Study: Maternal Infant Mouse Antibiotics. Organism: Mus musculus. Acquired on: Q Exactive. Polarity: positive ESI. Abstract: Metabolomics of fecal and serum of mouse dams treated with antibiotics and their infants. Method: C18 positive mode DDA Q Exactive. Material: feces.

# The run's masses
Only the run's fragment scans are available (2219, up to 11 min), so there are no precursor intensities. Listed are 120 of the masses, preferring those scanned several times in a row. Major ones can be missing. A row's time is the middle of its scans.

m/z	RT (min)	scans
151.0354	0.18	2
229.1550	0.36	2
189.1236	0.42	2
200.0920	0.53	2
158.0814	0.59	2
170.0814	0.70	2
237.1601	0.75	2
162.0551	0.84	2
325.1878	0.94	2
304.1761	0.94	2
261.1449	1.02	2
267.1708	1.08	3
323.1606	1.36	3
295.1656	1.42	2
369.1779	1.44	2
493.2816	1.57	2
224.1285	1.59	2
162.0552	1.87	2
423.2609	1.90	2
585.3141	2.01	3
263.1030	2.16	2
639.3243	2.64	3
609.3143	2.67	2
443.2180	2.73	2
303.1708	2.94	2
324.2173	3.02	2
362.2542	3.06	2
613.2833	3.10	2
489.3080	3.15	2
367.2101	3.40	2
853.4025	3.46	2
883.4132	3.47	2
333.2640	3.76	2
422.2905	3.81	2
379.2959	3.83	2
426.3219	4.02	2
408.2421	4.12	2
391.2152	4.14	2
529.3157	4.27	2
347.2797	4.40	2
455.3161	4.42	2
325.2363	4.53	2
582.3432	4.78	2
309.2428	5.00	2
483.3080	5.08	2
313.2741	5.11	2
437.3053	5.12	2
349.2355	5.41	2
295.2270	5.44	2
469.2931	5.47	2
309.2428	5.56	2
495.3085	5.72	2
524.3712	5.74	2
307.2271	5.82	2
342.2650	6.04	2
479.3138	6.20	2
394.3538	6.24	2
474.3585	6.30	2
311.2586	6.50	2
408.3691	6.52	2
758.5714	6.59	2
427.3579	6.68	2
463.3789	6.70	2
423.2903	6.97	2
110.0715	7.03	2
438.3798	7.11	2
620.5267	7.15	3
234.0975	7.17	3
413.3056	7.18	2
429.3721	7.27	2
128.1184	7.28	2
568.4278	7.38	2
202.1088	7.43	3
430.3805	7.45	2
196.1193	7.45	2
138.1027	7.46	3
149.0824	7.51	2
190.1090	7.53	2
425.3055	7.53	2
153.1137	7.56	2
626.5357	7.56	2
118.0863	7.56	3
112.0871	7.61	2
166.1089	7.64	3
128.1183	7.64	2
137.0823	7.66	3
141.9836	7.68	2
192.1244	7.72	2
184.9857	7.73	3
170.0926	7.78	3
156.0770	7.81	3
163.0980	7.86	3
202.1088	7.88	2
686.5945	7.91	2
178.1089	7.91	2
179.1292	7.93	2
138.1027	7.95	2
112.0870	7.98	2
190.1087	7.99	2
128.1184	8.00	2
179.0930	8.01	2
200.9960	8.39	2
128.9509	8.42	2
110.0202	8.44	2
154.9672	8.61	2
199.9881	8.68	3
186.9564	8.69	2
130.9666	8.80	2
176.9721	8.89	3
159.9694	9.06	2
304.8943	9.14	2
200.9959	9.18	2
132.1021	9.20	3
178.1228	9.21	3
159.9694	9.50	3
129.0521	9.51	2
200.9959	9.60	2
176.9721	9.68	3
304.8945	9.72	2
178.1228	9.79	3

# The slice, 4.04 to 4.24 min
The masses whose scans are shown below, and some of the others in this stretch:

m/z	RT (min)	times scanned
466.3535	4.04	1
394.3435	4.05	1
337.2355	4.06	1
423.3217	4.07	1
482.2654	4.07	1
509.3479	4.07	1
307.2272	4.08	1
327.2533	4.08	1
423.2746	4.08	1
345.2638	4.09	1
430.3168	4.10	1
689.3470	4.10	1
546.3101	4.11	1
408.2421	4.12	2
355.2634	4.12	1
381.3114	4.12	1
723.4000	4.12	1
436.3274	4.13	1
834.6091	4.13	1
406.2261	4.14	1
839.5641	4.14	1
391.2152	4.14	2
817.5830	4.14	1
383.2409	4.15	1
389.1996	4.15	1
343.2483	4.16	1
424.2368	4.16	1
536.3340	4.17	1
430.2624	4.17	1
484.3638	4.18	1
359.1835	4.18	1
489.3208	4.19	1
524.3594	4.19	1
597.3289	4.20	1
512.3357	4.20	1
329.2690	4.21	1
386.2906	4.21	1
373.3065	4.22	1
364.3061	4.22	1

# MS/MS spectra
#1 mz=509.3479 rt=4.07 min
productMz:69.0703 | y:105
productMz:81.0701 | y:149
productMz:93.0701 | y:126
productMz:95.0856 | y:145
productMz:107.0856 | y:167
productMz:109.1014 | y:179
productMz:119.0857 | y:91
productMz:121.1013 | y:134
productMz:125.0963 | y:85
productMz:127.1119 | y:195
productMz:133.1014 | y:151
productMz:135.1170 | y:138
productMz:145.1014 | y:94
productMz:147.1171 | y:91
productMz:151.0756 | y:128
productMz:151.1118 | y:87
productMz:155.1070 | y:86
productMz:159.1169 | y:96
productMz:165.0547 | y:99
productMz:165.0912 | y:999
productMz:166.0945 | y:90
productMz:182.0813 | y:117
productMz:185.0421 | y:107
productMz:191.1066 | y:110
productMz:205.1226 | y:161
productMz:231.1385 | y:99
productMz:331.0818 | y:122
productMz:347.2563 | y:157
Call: C29H49O7+; most likely C29H48O7 as [M+H]+. No structure assigned. Likely class: Prenol lipids.
Peak assignments:
69.0703 C5H9+
81.0701 C6H9+
93.0701 C7H9+
95.0856 C7H11+
107.0856 C8H11+
109.1014 C8H13+
119.0857 C9H11+
125.0963 C8H13O+
127.1119 C8H15O+
133.1014 C10H13+
135.1170 C10H15+
145.1014 C11H13+
147.1171 C11H15+
151.0756 C9H11O2+
151.1118 C10H15O+
155.1070 C9H15O2+
159.1169 C12H15+
165.0547 C9H9O3+
165.0912 C10H13O2+
191.1066 C12H15O2+
205.1226 C13H17O2+
231.1385 C15H19O2+

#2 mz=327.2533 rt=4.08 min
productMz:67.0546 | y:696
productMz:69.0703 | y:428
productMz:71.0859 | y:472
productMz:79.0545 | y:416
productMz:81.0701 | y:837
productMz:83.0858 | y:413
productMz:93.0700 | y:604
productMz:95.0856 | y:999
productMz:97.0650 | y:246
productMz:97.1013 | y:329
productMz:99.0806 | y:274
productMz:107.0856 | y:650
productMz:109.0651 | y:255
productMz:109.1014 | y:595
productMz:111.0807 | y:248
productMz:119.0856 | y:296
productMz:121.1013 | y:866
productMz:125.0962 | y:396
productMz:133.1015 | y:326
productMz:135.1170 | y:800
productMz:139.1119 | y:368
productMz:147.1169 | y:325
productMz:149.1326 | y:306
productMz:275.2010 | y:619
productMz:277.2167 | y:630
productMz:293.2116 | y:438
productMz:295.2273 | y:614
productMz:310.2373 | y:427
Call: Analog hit: FA 18:2;O3 | [M+H-H2O]+ | delta +16.0313 | +CH4. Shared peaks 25, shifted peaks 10. Ion formula C19H35O4+. The link is tentative.
Peak assignments:
67.0546 C5H7+
69.0703 C5H9+
71.0859 C5H11+
79.0545 C6H7+
81.0701 C6H9+
83.0858 C6H11+
93.0700 C7H9+
95.0856 C7H11+
97.0650 C6H9O+
97.1013 C7H13+
99.0806 C6H11O+
107.0856 C8H11+
109.0651 C7H9O+
109.1014 C8H13+
111.0807 C7H11O+
119.0856 C9H11+
125.0962 C8H13O+
133.1015 C10H13+
135.1170 C10H15+
139.1119 C9H15O+
147.1169 C11H15+
149.1326 C11H17+
275.2010 C18H27O2+
293.2116 C18H29O3+

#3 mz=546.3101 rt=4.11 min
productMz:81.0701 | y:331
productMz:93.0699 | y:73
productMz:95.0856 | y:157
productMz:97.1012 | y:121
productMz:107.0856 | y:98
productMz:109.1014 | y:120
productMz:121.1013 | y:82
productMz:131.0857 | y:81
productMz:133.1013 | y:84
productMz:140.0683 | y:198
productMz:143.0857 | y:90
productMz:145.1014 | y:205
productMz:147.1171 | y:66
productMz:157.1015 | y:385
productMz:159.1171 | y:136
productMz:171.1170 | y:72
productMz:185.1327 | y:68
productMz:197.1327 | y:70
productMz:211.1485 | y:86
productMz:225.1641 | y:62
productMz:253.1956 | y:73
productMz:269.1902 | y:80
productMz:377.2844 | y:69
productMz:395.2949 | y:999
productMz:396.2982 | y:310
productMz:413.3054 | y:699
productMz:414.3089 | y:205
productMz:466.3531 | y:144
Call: C27H48NO8S+; most likely C27H44O8S as [M+NH4]+. No structure assigned.

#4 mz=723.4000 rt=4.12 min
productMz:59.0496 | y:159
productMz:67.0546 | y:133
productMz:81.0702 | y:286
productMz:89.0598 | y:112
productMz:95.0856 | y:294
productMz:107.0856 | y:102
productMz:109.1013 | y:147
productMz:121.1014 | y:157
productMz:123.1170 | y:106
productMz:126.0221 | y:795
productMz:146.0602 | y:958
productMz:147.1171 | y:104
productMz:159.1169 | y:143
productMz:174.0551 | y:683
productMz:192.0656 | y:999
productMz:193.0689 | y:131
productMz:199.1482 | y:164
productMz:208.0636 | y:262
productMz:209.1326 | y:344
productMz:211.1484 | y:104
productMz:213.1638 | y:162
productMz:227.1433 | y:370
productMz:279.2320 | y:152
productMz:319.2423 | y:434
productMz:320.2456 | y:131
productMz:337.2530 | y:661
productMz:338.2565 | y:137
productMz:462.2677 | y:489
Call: By mass alone: 159.1169 C12H15+, 147.1171 C11H15+, 123.1170 C9H15+, 109.1013 C8H13+, 107.0856 C8H11+, 95.0856 C7H11+, 89.0598 C4H9O2+, 81.0702 C6H9+, 67.0546 C5H7+, 59.0496 C3H7O+.

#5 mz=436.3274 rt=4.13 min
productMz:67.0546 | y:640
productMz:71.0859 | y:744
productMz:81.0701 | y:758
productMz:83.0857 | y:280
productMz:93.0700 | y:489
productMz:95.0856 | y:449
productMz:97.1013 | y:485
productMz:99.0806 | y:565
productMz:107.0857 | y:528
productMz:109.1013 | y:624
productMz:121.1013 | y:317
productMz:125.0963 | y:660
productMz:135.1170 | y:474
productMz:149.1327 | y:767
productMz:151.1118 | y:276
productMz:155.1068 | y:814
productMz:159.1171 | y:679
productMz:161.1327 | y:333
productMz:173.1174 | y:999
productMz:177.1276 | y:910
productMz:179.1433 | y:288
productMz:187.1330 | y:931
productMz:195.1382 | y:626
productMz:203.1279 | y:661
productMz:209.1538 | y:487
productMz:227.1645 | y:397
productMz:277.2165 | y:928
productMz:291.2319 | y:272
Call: C22H46NO7+; most likely C22H42O7 as [M+NH4]+. No structure assigned.
Peak assignments:
67.0546 C5H7+
71.0859 C5H11+
81.0701 C6H9+
83.0857 C6H11+
93.0700 C7H9+
95.0856 C7H11+
97.1013 C7H13+
99.0806 C6H11O+
107.0857 C8H11+
109.1013 C8H13+
125.0963 C8H13O+
135.1170 C10H15+
149.1327 C11H17+
151.1118 C10H15O+
155.1068 C9H15O2+
159.1171 C12H15+
161.1327 C12H17+
173.1174 C9H17O3+
177.1276 C12H17O+
179.1433 C12H19O+
187.1330 C10H19O3+
195.1382 C12H19O2+
203.1279 C10H19O4+
209.1538 C13H21O2+
227.1645 C13H23O3+
291.2319 C19H31O2+

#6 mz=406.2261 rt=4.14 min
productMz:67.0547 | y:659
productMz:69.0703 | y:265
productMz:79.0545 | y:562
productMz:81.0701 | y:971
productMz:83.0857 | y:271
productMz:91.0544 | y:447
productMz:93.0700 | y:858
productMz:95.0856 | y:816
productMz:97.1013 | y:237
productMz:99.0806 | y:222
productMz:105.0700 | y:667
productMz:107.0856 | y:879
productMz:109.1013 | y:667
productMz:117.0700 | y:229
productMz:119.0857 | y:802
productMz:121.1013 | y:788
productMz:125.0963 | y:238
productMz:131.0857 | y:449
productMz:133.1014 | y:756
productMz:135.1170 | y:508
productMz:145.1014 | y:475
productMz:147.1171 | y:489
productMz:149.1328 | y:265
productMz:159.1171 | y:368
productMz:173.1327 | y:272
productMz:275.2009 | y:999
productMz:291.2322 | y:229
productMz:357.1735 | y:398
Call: Candidate ion formulas, none certain: C19H36NO6S+ 0.55; C22H33ClN3O2+ 0.15. Assuming C19H36NO6S+: assigned ions: 357.1735 C18H29O5S+, 275.2009 C18H27O2+, 173.1327 C13H17+, 159.1171 C12H15+, 149.1328 C11H17+, 147.1171 C11H15+, 145.1014 C11H13+, 135.1170 C10H15+, 133.1014 C10H13+, 131.0857 C10H11+, 125.0963 C8H13O+, 119.0857 C9H11+, 117.0700 C9H9+, 109.1013 C8H13+, 107.0856 C8H11+, 105.0700 C8H9+, 99.0806 C6H11O+, 97.1013 C7H13+, 95.0856 C7H11+, 93.0700 C7H9+, 91.0544 C7H7+, 83.0857 C6H11+, 81.0701 C6H9+, 79.0545 C6H7+, 69.0703 C5H9+, 67.0547 C5H7+.

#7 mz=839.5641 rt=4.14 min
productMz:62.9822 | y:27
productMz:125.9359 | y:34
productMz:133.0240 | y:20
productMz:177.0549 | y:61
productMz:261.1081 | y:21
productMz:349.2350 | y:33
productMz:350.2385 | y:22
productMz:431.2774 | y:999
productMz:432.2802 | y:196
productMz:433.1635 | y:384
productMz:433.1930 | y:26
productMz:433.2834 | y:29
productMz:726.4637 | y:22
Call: Ion formula probably C48H80NaO10+. This scan alone may not settle the call.
Peak assignments:
177.0549 C10H9O3+
431.2774 C24H40NaO5+

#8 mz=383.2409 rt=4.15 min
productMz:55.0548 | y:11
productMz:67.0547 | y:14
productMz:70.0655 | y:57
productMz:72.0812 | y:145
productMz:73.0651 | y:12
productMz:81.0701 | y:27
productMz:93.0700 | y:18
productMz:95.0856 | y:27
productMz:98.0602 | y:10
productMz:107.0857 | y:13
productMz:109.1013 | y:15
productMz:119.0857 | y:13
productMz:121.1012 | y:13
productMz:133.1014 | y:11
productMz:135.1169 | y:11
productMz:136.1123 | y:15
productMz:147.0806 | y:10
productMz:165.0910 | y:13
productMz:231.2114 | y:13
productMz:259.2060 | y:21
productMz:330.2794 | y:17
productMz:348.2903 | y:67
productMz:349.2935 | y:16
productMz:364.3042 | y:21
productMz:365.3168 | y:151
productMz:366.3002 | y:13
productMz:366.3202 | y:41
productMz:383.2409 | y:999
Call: By mass alone: 136.1123 C9H14N+, 135.1169 C10H15+, 133.1014 C10H13+, 119.0857 C9H11+, 109.1013 C8H13+, 107.0857 C8H11+, 98.0602 C5H8NO+, 95.0856 C7H11+, 93.0700 C7H9+, 81.0701 C6H9+, 73.0651 C4H9O+, 72.0812 C4H10N+, 70.0655 C4H8N+, 67.0547 C5H7+, 55.0548 C4H7+. Commonly read as 70.0655 (proline immonium), though other structures fit.

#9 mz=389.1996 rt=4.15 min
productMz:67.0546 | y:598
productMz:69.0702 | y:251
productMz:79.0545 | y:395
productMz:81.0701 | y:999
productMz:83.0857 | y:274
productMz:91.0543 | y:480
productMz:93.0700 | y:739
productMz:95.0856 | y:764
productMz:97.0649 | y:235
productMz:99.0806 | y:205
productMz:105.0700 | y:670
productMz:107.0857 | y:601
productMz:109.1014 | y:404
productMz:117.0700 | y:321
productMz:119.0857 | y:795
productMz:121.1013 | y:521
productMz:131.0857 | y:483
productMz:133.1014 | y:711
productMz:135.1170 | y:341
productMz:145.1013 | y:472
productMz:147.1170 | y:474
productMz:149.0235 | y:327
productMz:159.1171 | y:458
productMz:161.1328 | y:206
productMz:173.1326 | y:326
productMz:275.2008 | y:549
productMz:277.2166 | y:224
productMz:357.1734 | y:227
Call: Mass differences fit CH4O to 357.1734. Candidate ion formulas, none certain: C22H30ClN2O2+ 0.56. Top candidate: [M+H]+ of C22H29ClN2O2. Assuming C22H30ClN2O2+: assigned product ions: 357.1734 C21H26ClN2O+, 277.2166 C18H29O2+, 275.2008 C18H27O2+, 173.1326 C13H17+, 161.1328 C12H17+, 159.1171 C12H15+, 147.1170 C11H15+, 145.1013 C11H13+, 135.1170 C10H15+, 133.1014 C10H13+, 131.0857 C10H11+, 119.0857 C9H11+, 117.0700 C9H9+, 109.1014 C8H13+, 107.0857 C8H11+, 105.0700 C8H9+, 99.0806 C6H11O+, 97.0649 C6H9O+, 95.0856 C7H11+, 93.0700 C7H9+, 91.0543 C7H7+, 83.0857 C6H11+, 81.0701 C6H9+, 79.0545 C6H7+, 69.0702 C5H9+, 67.0546 C5H7+.

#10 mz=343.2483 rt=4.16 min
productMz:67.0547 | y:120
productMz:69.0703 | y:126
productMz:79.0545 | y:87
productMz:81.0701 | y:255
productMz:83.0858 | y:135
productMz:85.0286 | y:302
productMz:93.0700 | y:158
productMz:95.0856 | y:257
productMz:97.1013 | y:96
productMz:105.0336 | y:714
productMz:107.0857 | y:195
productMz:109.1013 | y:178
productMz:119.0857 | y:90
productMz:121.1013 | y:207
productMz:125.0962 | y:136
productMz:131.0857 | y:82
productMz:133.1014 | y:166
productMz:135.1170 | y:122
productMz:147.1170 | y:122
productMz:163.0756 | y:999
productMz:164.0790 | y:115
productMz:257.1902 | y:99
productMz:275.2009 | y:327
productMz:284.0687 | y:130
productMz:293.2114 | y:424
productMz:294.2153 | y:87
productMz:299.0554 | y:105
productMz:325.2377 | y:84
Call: C19H35O5+; most likely C19H34O5 as [M+H]+. No structure assigned.
Peak assignments:
67.0547 C5H7+
69.0703 C5H9+
79.0545 C6H7+
81.0701 C6H9+
83.0858 C6H11+
85.0286 C4H5O2+
93.0700 C7H9+
95.0856 C7H11+
97.1013 C7H13+
105.0336 C7H5O+
107.0857 C8H11+
109.1013 C8H13+
119.0857 C9H11+
125.0962 C8H13O+
131.0857 C10H11+
133.1014 C10H13+
135.1170 C10H15+
147.1170 C11H15+
163.0756 C10H11O2+
257.1902 C18H25O+
275.2009 C18H27O2+
293.2114 C18H29O3+
325.2377 C19H33O4+ (H2O lost)

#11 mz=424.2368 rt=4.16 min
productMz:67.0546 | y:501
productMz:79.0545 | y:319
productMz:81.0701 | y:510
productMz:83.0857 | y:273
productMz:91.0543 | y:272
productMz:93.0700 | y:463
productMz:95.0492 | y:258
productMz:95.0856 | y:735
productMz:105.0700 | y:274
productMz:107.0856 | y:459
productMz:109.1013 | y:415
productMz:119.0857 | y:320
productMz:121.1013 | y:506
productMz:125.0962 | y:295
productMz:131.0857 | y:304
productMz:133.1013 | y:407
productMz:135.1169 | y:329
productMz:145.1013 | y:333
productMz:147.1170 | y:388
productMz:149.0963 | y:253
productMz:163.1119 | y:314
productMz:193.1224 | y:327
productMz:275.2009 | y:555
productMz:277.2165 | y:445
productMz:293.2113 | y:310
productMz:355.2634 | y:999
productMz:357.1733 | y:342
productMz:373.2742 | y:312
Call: By mass alone: 163.1119 C11H15O+, 149.0963 C10H13O+, 147.1170 C11H15+, 145.1013 C11H13+, 135.1169 C10H15+, 133.1013 C10H13+, 131.0857 C10H11+, 125.0962 C8H13O+, 119.0857 C9H11+, 109.1013 C8H13+, 107.0856 C8H11+, 105.0700 C8H9+, 95.0856 C7H11+, 95.0492 C6H7O+, 93.0700 C7H9+, 91.0543 C7H7+, 83.0857 C6H11+, 81.0701 C6H9+, 79.0545 C6H7+, 67.0546 C5H7+. Commonly read as 91.0543 (benzyl or tropylium), though other structures fit.

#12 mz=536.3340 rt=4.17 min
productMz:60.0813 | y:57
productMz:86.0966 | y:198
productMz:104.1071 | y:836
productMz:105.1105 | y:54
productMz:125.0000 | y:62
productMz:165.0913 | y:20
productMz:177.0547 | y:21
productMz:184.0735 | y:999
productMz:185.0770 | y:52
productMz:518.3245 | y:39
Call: Tentatively the lipid LPC 18:2;O (C26H50NO8P, [M+H]+).
Peak assignments:
60.0813 C3H10N+
86.0966 C5H12N+
104.1071 C5H14NO+
125.0000 C2H6O4P+
184.0735 C5H15NO4P+

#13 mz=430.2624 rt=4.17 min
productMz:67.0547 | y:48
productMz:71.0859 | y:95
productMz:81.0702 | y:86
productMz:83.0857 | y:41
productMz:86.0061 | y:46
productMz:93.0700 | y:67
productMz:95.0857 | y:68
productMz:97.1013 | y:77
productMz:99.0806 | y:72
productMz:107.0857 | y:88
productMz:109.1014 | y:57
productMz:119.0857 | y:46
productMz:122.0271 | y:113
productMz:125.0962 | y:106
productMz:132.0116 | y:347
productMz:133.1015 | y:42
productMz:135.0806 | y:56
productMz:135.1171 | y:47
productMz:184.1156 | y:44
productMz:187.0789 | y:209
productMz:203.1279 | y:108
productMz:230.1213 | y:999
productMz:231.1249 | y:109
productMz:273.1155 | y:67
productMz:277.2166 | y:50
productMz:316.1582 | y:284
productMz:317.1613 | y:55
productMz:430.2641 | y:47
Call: Candidate ion formulas, none certain: C22H40NO5S+ 0.87. Assuming C22H40NO5S+: fragments: 316.1582 C15H26NO4S+, 277.2166 C18H29O2+, 273.1155 C13H21O4S+, 230.1213 C11H20NO2S+, 203.1279 C10H19O4+, 187.0789 C9H15O2S+, 184.1156 C10H18NS+, 135.1171 C10H15+, 135.0806 C9H11O+, 133.1015 C10H13+, 132.0116 C4H6NO2S+, 125.0962 C8H13O+, 122.0271 C3H8NO2S+, 119.0857 C9H11+, 109.1014 C8H13+, 107.0857 C8H11+, 99.0806 C6H11O+, 97.1013 C7H13+, 95.0857 C7H11+, 93.0700 C7H9+, 86.0061 C3H4NS+, 83.0857 C6H11+, 81.0702 C6H9+, 71.0859 C5H11+, 67.0547 C5H7+.

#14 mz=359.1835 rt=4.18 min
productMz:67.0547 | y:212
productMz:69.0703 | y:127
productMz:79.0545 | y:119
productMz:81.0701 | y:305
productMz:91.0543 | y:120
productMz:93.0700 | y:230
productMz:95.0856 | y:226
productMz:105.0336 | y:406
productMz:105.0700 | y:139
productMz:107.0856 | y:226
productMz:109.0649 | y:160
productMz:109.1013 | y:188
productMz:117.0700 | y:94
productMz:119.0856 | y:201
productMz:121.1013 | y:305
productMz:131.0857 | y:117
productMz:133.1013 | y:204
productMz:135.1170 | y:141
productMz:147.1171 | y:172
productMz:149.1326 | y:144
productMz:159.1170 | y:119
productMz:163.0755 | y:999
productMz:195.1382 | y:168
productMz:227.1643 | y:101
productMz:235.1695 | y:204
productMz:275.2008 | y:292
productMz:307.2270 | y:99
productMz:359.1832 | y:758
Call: By mass alone: 159.1170 C12H15+, 149.1326 C11H17+, 147.1171 C11H15+, 135.1170 C10H15+, 133.1013 C10H13+, 131.0857 C10H11+, 119.0856 C9H11+, 117.0700 C9H9+, 109.1013 C8H13+, 109.0649 C7H9O+, 107.0856 C8H11+, 105.0700 C8H9+, 95.0856 C7H11+, 93.0700 C7H9+, 91.0543 C7H7+, 81.0701 C6H9+, 79.0545 C6H7+, 69.0703 C5H9+, 67.0547 C5H7+. Candidate ion formulas, none certain: C19H28NaO5+ 0.36.

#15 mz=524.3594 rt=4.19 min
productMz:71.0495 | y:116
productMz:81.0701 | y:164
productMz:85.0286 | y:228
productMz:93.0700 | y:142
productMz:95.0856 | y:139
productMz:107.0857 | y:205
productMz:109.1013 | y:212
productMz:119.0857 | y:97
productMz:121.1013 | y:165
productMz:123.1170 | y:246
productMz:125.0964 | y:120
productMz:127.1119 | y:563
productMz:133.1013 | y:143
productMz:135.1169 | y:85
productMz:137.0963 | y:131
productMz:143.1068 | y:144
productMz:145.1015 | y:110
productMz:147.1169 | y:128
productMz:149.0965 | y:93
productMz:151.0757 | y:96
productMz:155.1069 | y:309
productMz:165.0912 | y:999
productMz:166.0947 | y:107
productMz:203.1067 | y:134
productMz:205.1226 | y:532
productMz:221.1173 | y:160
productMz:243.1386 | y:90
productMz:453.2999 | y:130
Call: C29H50NO7+; most likely C29H46O7 as [M+NH4]+. No structure assigned. Likely class: Prenol lipids.
Peak assignments:
71.0495 C4H7O+
81.0701 C6H9+
85.0286 C4H5O2+
93.0700 C7H9+
95.0856 C7H11+
107.0857 C8H11+
109.1013 C8H13+
119.0857 C9H11+
123.1170 C9H15+
125.0964 C8H13O+
127.1119 C8H15O+
133.1013 C10H13+
135.1169 C10H15+
137.0963 C9H13O+
143.1068 C8H15O2+
145.1015 C11H13+
147.1169 C11H15+
149.0965 C10H13O+
151.0757 C9H11O2+
155.1069 C9H15O2+
165.0912 C10H13O2+
203.1067 C13H15O2+
205.1226 C13H17O2+
221.1173 C13H17O3+
243.1386 C16H19O2+
453.2999 C29H41O4+

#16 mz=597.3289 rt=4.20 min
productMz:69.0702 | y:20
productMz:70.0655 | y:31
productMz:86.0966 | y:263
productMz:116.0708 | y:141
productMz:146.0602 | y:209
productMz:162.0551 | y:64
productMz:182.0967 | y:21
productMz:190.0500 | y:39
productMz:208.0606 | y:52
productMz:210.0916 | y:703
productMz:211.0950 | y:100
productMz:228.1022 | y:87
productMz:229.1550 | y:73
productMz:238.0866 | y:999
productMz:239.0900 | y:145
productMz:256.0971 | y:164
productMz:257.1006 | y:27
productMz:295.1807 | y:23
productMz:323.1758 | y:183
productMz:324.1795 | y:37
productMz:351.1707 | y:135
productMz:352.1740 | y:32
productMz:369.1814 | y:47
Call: Ion formula probably C32H45N4O7+. This ion alone may not settle the call.
Peak assignments:
86.0966 C5H12N+
116.0708 C5H10NO2+
146.0602 C9H8NO+
162.0551 C9H8NO2+
208.0606 C10H10NO4+
210.0916 C14H12NO+
228.1022 C14H14NO2+
229.1550 C11H21N2O3+
238.0866 C15H12NO2+
256.0971 C15H14NO3+
323.1758 C20H23N2O2+
351.1707 C21H23N2O3+
369.1814 C21H25N2O4+

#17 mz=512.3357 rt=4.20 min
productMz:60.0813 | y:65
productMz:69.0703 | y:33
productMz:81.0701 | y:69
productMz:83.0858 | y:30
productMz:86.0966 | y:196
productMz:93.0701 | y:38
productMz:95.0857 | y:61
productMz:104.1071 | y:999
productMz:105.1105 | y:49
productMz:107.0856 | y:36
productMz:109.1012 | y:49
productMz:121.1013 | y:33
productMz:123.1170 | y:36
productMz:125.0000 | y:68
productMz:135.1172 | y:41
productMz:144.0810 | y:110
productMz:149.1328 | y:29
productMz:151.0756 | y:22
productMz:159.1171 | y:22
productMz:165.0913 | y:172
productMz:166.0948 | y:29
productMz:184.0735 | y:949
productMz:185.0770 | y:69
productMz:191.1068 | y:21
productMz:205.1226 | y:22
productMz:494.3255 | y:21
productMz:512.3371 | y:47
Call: Tentatively the lipid LPC 16:0;O (C24H50NO8P, [M+H]+).
Peak assignments:
60.0813 C3H10N+
81.0701 C6H9+
86.0966 C5H12N+
95.0857 C7H11+
104.1071 C5H14NO+
109.1012 C8H13+
125.0000 C2H6O4P+
135.1172 C10H15+
144.0810 C10H10N+
165.0913 C10H13O2+
184.0735 C5H15NO4P+
512.3371 precursor

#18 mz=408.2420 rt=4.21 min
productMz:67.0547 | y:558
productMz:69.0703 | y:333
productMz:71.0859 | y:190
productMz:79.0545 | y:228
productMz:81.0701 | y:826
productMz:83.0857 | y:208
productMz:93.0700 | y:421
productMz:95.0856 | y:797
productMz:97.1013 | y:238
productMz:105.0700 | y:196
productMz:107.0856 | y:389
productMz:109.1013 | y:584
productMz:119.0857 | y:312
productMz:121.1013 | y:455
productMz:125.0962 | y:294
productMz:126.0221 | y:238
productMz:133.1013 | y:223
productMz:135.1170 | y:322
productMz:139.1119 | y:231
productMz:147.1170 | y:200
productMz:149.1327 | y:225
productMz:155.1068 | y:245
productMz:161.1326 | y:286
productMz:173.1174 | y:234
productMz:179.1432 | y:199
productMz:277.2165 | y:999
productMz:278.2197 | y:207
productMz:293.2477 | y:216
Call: Ion formula probably C19H38NO6S+.
Peak assignments:
67.0547 C5H7+
69.0703 C5H9+
71.0859 C5H11+
79.0545 C6H7+
81.0701 C6H9+
83.0857 C6H11+
93.0700 C7H9+
95.0856 C7H11+
97.1013 C7H13+
105.0700 C8H9+
107.0856 C8H11+
109.1013 C8H13+
119.0857 C9H11+
125.0962 C8H13O+
133.1013 C10H13+
135.1170 C10H15+
139.1119 C9H15O+
147.1170 C11H15+
149.1327 C11H17+
155.1068 C9H15O2+
161.1326 C12H17+
173.1174 C9H17O3+
179.1432 C12H19O+
277.2165 C18H29O2+

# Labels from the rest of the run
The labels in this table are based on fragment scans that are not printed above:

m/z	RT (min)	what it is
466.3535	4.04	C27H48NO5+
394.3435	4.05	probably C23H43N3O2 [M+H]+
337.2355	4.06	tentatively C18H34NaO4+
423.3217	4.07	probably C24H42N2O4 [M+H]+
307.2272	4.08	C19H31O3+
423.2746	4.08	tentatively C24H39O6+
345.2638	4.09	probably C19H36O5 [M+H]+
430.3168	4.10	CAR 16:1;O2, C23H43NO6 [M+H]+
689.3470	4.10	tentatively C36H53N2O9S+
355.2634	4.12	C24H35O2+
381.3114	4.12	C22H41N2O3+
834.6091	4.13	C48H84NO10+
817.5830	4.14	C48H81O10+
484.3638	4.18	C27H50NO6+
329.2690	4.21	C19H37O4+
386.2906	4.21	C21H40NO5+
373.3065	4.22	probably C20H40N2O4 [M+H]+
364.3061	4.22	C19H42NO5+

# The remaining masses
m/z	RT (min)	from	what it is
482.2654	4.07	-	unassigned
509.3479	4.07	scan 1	probably C29H48O7 [M+H]+
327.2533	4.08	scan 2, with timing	probably [M+H-H2O]+ of the molecule that gives 345.2638 (C19H36O5)
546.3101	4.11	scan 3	probably C27H44O8S [M+NH4]+
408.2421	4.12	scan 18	tentatively C19H38NO6S+
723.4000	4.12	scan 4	unassigned
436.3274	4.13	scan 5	probably C22H42O7 [M+NH4]+
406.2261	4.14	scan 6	unassigned
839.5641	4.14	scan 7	tentatively C48H80NaO10+
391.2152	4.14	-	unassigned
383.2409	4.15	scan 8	unassigned
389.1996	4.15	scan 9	unassigned
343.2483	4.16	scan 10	probably C19H34O5 [M+H]+
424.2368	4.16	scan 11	unassigned
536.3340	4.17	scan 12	tentatively LPC 18:2;O, C26H50NO8P [M+H]+
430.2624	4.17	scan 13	unassigned
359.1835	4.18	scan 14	unassigned
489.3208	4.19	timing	probably [M+H-H2O]+ of the molecule that gives 524.3594 (C29H46O7)
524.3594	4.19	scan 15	probably C29H46O7 [M+NH4]+
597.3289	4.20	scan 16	tentatively C32H45N4O7+
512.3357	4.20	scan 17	tentatively LPC 16:0;O, C24H50NO8P [M+H]+

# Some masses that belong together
- At 4.09 min, 2 masses probably come from one molecule, C19H36O5: 345.2638 [M+H]+ and 327.2533 [M+H-H2O]+.
- At 4.19 min, 2 masses probably come from one molecule, C29H46O7: 524.3594 [M+NH4]+ and 489.3208 [M+H-H2O]+.